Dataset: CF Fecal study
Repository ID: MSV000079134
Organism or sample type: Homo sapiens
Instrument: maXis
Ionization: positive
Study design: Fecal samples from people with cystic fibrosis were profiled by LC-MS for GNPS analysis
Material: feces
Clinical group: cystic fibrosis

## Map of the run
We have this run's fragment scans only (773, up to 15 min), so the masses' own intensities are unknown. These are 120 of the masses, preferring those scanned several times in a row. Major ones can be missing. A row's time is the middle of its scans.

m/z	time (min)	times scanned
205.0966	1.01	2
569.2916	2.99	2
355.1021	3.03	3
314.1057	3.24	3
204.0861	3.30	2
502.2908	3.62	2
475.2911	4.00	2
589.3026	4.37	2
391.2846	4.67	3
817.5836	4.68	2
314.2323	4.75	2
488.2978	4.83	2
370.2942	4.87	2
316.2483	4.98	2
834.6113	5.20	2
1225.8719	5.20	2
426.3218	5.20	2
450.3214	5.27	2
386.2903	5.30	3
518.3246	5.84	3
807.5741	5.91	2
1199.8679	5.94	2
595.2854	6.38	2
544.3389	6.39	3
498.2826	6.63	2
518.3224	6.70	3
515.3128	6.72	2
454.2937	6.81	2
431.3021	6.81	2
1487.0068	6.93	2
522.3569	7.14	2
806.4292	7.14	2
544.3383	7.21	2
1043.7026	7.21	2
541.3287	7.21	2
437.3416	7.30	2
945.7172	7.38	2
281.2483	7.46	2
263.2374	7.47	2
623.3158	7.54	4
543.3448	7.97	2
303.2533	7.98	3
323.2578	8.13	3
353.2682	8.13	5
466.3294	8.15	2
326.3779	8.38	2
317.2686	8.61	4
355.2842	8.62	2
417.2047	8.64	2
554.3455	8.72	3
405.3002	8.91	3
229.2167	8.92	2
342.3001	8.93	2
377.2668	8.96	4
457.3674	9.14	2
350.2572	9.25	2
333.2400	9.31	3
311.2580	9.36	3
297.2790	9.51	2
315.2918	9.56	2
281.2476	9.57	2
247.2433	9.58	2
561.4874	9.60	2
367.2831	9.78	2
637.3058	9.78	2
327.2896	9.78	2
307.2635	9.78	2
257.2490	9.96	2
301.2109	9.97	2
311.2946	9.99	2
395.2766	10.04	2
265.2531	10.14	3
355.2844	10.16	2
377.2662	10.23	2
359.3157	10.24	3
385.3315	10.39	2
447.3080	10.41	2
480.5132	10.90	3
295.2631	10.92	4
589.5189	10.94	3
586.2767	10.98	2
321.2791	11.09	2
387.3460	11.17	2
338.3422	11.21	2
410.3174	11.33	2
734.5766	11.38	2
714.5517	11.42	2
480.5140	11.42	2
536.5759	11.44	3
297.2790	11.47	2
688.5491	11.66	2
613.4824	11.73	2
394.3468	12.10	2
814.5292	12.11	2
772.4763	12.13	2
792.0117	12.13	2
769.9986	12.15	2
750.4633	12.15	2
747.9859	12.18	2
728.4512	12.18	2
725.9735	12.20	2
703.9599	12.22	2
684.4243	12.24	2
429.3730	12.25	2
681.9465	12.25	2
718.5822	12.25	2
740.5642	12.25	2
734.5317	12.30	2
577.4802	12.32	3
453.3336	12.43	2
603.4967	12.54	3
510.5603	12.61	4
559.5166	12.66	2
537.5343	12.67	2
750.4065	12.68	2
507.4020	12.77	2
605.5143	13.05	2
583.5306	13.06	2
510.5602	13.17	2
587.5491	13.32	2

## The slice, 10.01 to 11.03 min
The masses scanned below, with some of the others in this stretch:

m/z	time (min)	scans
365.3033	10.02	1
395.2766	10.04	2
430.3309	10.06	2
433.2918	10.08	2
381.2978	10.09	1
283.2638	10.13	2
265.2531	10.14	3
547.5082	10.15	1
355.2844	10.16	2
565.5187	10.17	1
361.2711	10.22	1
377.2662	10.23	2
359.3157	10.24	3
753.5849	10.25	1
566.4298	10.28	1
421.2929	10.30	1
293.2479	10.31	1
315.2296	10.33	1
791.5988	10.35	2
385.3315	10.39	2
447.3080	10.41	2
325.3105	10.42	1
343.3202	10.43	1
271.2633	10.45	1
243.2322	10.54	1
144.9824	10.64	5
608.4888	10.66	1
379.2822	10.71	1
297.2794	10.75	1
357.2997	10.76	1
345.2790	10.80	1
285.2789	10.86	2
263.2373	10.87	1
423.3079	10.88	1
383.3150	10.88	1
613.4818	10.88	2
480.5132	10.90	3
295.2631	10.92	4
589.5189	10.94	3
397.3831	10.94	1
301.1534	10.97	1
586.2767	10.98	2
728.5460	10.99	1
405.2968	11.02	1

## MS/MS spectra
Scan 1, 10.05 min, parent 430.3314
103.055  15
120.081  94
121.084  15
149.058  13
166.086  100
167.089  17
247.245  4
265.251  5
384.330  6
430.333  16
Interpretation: A weak lead: FA 18:1 amide of phenylalanine, C27H43NO3, [M+H]+. (p = 0.53).
Annotated peaks:
m/z 103.055 C8H7+
m/z 120.081 C8H10N+
m/z 166.086 C9H12NO2+
m/z 265.251 C18H33O+
m/z 430.333 C27H44NO3+ precursor

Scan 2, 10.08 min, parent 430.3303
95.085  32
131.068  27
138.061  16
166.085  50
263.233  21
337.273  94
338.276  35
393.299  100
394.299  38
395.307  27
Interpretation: The ion is C27H44NO3+. A better scan would help confirm this.

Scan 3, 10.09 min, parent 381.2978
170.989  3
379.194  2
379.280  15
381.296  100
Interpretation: Best ion formula, uncertain: C21H42NaO4+.

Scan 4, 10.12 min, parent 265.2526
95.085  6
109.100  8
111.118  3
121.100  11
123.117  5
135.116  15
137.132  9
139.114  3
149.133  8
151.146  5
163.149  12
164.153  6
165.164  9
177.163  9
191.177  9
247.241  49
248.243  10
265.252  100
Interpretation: The ion is C18H33O+. (p = 1.00). Class: Fatty Acyls.
Annotated peaks:
m/z 95.085 C7H11+
m/z 123.117 C9H15+
m/z 135.116 C10H15+
m/z 137.132 C10H17+
m/z 149.133 C11H17+
m/z 165.164 C12H21+
m/z 177.163 C13H21+ loss of C5H12O
m/z 247.241 C18H31+ loss of H2O
m/z 265.252 C18H33O+ precursor

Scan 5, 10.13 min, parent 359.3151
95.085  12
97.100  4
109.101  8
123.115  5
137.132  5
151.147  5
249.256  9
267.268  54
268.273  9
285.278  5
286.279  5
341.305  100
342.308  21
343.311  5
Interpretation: Likely the lipid MG 18:0 (C21H42O4, [M+H]+). (p = 0.75).
Annotated peaks:
m/z 95.085 C7H11+
m/z 109.101 C8H13+
m/z 137.132 C10H17+
m/z 249.256 C18H33+
m/z 267.268 C18H35O+ loss of C3H8O3
m/z 285.278 C18H37O2+ loss of C3H6O2
m/z 341.305 C21H41O3+ loss of H2O

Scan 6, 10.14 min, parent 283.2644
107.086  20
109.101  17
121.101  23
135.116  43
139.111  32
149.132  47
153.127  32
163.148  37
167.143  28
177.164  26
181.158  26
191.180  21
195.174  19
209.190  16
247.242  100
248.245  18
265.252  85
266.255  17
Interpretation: The ion is C18H35O2+. (p = 1.00).
Annotated peaks:
m/z 107.086 C8H11+
m/z 109.101 C8H13+
m/z 121.101 C9H13+
m/z 135.116 C10H15+
m/z 139.111 C9H15O+
m/z 149.132 C11H17+
m/z 153.127 C10H17O+
m/z 167.143 C11H19O+
m/z 181.158 C12H21O+
m/z 195.174 C13H23O+ loss of C5H12O
m/z 209.190 C14H25O+ loss of C4H10O
m/z 247.242 C18H31+ loss of 2 H2O
m/z 265.252 C18H33O+ loss of H2O

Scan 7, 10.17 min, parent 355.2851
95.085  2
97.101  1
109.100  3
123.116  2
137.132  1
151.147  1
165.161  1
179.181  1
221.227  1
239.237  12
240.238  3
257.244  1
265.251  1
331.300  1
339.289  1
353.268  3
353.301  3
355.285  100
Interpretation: Best ion formula, uncertain: C21H39O4+. A better scan would help confirm this. (p = 0.83).
Annotated peaks:
m/z 95.085 C7H11+
m/z 97.101 C7H13+
m/z 109.100 C8H13+
m/z 123.116 C9H15+
m/z 137.132 C10H17+
m/z 151.147 C11H19+
m/z 221.227 C16H29+
m/z 239.237 C16H31O+
m/z 265.251 C18H33O+ loss of C3H6O3
m/z 355.285 C21H39O4+ precursor

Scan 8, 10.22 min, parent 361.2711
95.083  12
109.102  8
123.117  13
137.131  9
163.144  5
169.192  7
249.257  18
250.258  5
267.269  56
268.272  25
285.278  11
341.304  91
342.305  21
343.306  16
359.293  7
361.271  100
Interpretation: By mass alone: 137.131 C10H17+, 123.117 C9H15+, 109.102 C8H13+.

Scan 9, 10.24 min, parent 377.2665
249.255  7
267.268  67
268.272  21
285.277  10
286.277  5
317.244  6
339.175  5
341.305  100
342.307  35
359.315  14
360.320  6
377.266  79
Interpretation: Best ion formula, uncertain: C21H38NaO4+. A better scan would help confirm this.

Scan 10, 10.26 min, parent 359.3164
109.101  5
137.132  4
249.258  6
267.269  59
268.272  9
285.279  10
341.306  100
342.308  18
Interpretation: The ion is C21H43O4+. (p = 1.00). Class: Glycerolipids.
Annotated peaks:
m/z 109.101 C8H13+
m/z 137.132 C10H17+
m/z 249.258 C18H33+
m/z 267.269 C18H35O+ loss of C3H8O3
m/z 285.279 C18H37O2+ loss of C3H6O2
m/z 341.306 C21H41O3+ loss of H2O

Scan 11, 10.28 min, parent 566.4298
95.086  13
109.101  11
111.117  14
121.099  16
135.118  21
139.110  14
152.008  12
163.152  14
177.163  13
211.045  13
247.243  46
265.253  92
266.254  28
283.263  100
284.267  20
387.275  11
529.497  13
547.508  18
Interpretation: By mass alone: 135.118 C10H15+, 111.117 C8H15+, 109.101 C8H13+, 95.086 C7H11+.

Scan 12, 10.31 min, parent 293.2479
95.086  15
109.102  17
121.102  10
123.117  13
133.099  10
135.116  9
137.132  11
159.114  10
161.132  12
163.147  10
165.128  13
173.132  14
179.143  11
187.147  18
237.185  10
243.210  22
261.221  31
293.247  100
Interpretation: A weak lead: FA 18:3 methyl ester, C19H32O2, [M+H]+. (p = 0.66).
Annotated peaks:
m/z 95.086 C7H11+
m/z 109.102 C8H13+
m/z 121.102 C9H13+
m/z 123.117 C9H15+
m/z 135.116 C10H15+
m/z 137.132 C10H17+
m/z 161.132 C12H17+
m/z 163.147 C12H19+
m/z 165.128 C11H17O+
m/z 179.143 C12H19O+
m/z 237.185 C15H25O2+ loss of C4H8
m/z 243.210 C18H27+
m/z 261.221 C18H29O+ loss of CH4O
m/z 293.247 C19H33O2+ precursor

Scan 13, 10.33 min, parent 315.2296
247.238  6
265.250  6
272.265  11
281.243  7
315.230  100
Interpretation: Comes out with scan 12, and together they fit one molecule, C19H32O2, as [M+H]+ there and [M+Na]+ here. That would make the ion C19H32NaO2+.

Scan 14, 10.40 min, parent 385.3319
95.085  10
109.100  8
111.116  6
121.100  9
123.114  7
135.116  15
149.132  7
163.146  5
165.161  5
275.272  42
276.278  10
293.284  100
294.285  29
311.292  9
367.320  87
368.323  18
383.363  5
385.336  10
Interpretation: A weak lead: MG 20:1, C23H44O4, [M+H]+. (p = 0.60).
Annotated peaks:
m/z 95.085 C7H11+
m/z 109.100 C8H13+
m/z 111.116 C8H15+
m/z 121.100 C9H13+
m/z 135.116 C10H15+
m/z 149.132 C11H17+
m/z 275.272 C20H35+
m/z 293.284 C20H37O+ loss of C3H8O3
m/z 367.320 C23H43O3+ loss of H2O

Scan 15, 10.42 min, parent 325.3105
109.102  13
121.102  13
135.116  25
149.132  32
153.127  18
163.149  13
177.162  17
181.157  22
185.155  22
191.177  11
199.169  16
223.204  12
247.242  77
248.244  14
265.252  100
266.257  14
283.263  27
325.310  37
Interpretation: C21H41O2+; most likely C21H40O2 as [M+H]+. No structure assigned. (p = 0.87). Class: Fatty Acyls.
Annotated peaks:
m/z 109.102 C8H13+
m/z 135.116 C10H15+
m/z 149.132 C11H17+
m/z 153.127 C10H17O+
m/z 199.169 C12H23O2+
m/z 223.204 C15H27O+
m/z 247.242 C18H31+
m/z 265.252 C18H33O+ loss of C3H8O
m/z 283.263 C18H35O2+ loss of C3H6
m/z 325.310 C21H41O2+ precursor

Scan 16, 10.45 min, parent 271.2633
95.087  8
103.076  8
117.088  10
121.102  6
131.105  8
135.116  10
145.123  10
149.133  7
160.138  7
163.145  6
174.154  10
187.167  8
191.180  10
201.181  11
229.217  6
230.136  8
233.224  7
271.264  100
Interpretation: C17H35O2+; most likely C17H34O2 as [M+H]+. No structure assigned.

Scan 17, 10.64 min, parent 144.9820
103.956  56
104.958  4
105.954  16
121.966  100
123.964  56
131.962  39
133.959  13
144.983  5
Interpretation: Likely inorganic or metal-containing ion. (p = 0.80)

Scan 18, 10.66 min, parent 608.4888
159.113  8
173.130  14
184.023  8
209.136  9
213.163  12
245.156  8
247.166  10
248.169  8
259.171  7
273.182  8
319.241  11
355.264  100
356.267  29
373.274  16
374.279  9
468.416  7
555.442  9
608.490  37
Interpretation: The ion is C36H66NO6+. Some main peaks are unassigned, so the spectrum may be mixed.

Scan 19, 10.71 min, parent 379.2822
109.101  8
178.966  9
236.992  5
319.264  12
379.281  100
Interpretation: Tentatively methyl 7-acetyloxyoctadecanoate, CCCCCCCCCCCC(CCCCCC(=O)OC)OC(C)=O or a related isomer (C21H40O4, [M+Na]+). Another ion of the same compound would help confirm this. (p = 0.52).
Annotated peaks:
m/z 109.101 C8H13+
m/z 319.264 C21H35O2+
m/z 379.281 C21H40NaO4+ precursor

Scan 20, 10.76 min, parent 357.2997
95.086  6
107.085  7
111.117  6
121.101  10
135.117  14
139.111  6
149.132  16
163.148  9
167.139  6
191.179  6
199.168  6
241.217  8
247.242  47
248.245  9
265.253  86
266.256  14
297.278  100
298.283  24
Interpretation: Appears at about the same time as scan 19, and together they fit one molecule, C21H40O4, as [M+Na]+ there and [M+H]+ here. That would make the ion C21H41O4+.
Possible structures for C21H40O4 [M+H]+ (probability):
methyl 10-acetyloxyoctadecanoate, CCCCCCCCC(CCCCCCCCC(=O)OC)OC(C)=O 0.07
methyl 9-acetyloxyoctadecanoate, CCCCCCCCCC(CCCCCCCC(=O)OC)OC(C)=O 0.06
methyl 3-acetyloxyoctadecanoate, CCCCCCCCCCCCCCCC(CC(=O)OC)OC(C)=O 0.05
not listed 0.82
Annotated peaks:
m/z 95.086 C7H11+
m/z 107.085 C8H11+
m/z 111.117 C8H15+
m/z 121.101 C9H13+
m/z 135.117 C10H15+
m/z 139.111 C9H15O+
m/z 149.132 C11H17+
m/z 163.148 C12H19+
m/z 191.179 C14H23+
m/z 199.168 C12H23O2+
m/z 241.217 C15H29O2+
m/z 247.242 C18H31+
m/z 265.253 C18H33O+ loss of C3H8O3
m/z 297.278 C19H37O2+ loss of C2H4O2

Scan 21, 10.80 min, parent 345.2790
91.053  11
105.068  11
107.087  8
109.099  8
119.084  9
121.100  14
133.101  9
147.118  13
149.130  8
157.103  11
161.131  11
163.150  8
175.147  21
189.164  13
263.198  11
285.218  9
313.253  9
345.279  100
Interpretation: The ion is C23H37O2+. A better scan would help confirm this.

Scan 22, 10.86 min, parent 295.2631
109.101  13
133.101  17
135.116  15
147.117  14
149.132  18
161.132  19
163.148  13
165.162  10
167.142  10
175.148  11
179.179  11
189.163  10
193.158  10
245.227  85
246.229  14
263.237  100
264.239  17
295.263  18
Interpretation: The ion is C19H35O2+. (p = 1.00). Class: Fatty Acyls.
Annotated peaks:
m/z 109.101 C8H13+
m/z 133.101 C10H13+
m/z 135.116 C10H15+
m/z 147.117 C11H15+
m/z 149.132 C11H17+
m/z 161.132 C12H17+
m/z 163.148 C12H19+
m/z 167.142 C11H19O+
m/z 179.179 C13H23+
m/z 193.158 C13H21O+
m/z 245.227 C18H29+
m/z 263.237 C18H31O+ loss of CH4O
m/z 295.263 C19H35O2+ precursor

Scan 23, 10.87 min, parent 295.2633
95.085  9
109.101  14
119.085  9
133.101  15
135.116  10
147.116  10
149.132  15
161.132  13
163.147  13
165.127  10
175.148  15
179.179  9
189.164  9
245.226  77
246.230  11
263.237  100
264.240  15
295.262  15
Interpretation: The ion is C19H35O2+. (p = 1.00). Class: Fatty Acyls.
Annotated peaks:
m/z 95.085 C7H11+
m/z 109.101 C8H13+
m/z 119.085 C9H11+
m/z 133.101 C10H13+
m/z 135.116 C10H15+
m/z 147.116 C11H15+
m/z 149.132 C11H17+
m/z 161.132 C12H17+
m/z 163.147 C12H19+
m/z 165.127 C11H17O+
m/z 179.179 C13H23+
m/z 245.226 C18H29+
m/z 263.237 C18H31O+ loss of CH4O
m/z 295.262 C19H35O2+ precursor

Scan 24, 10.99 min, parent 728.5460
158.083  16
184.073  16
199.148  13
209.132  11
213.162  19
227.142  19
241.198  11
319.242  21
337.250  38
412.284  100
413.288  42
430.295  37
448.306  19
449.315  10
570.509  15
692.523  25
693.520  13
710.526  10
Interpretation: C44H74NO7+; most likely C44H73NO7 as [M+H]+. No structure assigned. (p = 0.86). Class: Steroids and steroid derivatives.
Possible structures for C44H73NO7 [M+H]+ (probability):
CCCCCC=CCC=CCCCCCCCC(=O)OC1CCC2(C)C(C1)CC(O)C1C2CC(O)C2(C)C(C(C)CCC(=O)NCC(=O)O)CCC12 0.59
CCCCCCC(O)CC=CCCCCCCCC(=O)OC1CCC2(C)C(CCC3C2CC(=O)C2(C)C(C(C)CCC(=O)NCC(=O)O)CCC32)C1 (in silico) 0.03
not listed 0.38
Annotated peaks:
m/z 199.148 C15H19+
m/z 209.132 C16H17+
m/z 227.142 C16H19O+
m/z 319.242 C24H31+
m/z 337.250 C24H33O+
m/z 412.284 C26H38NO3+
m/z 430.295 C26H40NO4+
m/z 448.306 C26H42NO5+
m/z 449.315 C26H43NO5+•
m/z 570.509 C34H68NO5+
m/z 692.523 C44H70NO5+ loss of 2 H2O

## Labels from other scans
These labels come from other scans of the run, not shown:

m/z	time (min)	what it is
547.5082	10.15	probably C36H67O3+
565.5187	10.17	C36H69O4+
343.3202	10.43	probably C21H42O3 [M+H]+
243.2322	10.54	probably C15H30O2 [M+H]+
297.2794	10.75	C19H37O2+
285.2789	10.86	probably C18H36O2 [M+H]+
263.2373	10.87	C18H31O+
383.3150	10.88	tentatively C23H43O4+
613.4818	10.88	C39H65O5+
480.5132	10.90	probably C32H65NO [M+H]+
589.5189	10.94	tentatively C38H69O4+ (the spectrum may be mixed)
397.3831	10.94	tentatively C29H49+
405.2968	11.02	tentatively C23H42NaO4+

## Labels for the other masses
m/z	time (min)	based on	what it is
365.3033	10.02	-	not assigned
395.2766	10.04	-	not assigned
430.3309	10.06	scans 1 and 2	tentatively FA 18:1 amide of phenylalanine, C27H43NO3 [M+H]+
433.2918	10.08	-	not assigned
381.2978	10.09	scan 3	tentatively C21H42NaO4+
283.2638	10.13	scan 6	C18H35O2+
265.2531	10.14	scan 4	C18H33O+
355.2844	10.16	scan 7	tentatively C21H39O4+
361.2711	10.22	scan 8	not assigned
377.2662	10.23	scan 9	tentatively C21H38NaO4+
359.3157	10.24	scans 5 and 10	likely MG 18:0, C21H42O4 [M+H]+
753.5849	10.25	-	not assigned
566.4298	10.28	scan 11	not assigned
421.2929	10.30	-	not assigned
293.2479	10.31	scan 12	tentatively FA 18:3 methyl ester, C19H32O2 [M+H]+
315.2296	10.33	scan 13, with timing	probably [M+Na]+ of the molecule that gives 293.2479 (tentatively FA 18:3 methyl ester)
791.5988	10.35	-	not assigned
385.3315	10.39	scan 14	tentatively MG 20:1, C23H44O4 [M+H]+
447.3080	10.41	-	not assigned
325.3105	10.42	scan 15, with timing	probably [M+H-H2O]+ of the molecule that gives 343.3202 (C21H42O3)
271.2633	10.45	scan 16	probably C17H34O2 [M+H]+
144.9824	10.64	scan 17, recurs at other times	probably an inorganic or metal-containing ion (perhaps background, or a peak's tail)
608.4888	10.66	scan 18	probably C36H66NO6+ (the spectrum may be mixed)
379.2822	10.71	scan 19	tentatively methyl 7-acetyloxyoctadecanoate or an isomer, C21H40O4 [M+Na]+
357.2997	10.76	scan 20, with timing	probably [M+H]+ of the molecule that gives 379.2822 (tentatively methyl 7-acetyloxyoctadecanoate or an isomer)
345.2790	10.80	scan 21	probably C23H37O2+
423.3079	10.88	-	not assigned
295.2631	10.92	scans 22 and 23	C19H35O2+
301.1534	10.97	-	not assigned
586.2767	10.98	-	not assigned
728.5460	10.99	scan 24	probably C44H73NO7 [M+H]+

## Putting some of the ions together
- At 10.31 min, 2 masses probably come from one molecule, tentatively FA 18:3 methyl ester (C19H32O2): 293.2479 [M+H]+ and 315.2296 [M+Na]+.
- At 10.43 min, 2 masses probably come from one molecule, C21H42O3: 343.3202 [M+H]+ and 325.3105 [M+H-H2O]+.
- At 10.71 min, 2 masses probably come from one molecule, tentatively methyl 7-acetyloxyoctadecanoate or an isomer (C21H40O4): 379.2822 [M+Na]+ and 357.2997 [M+H]+.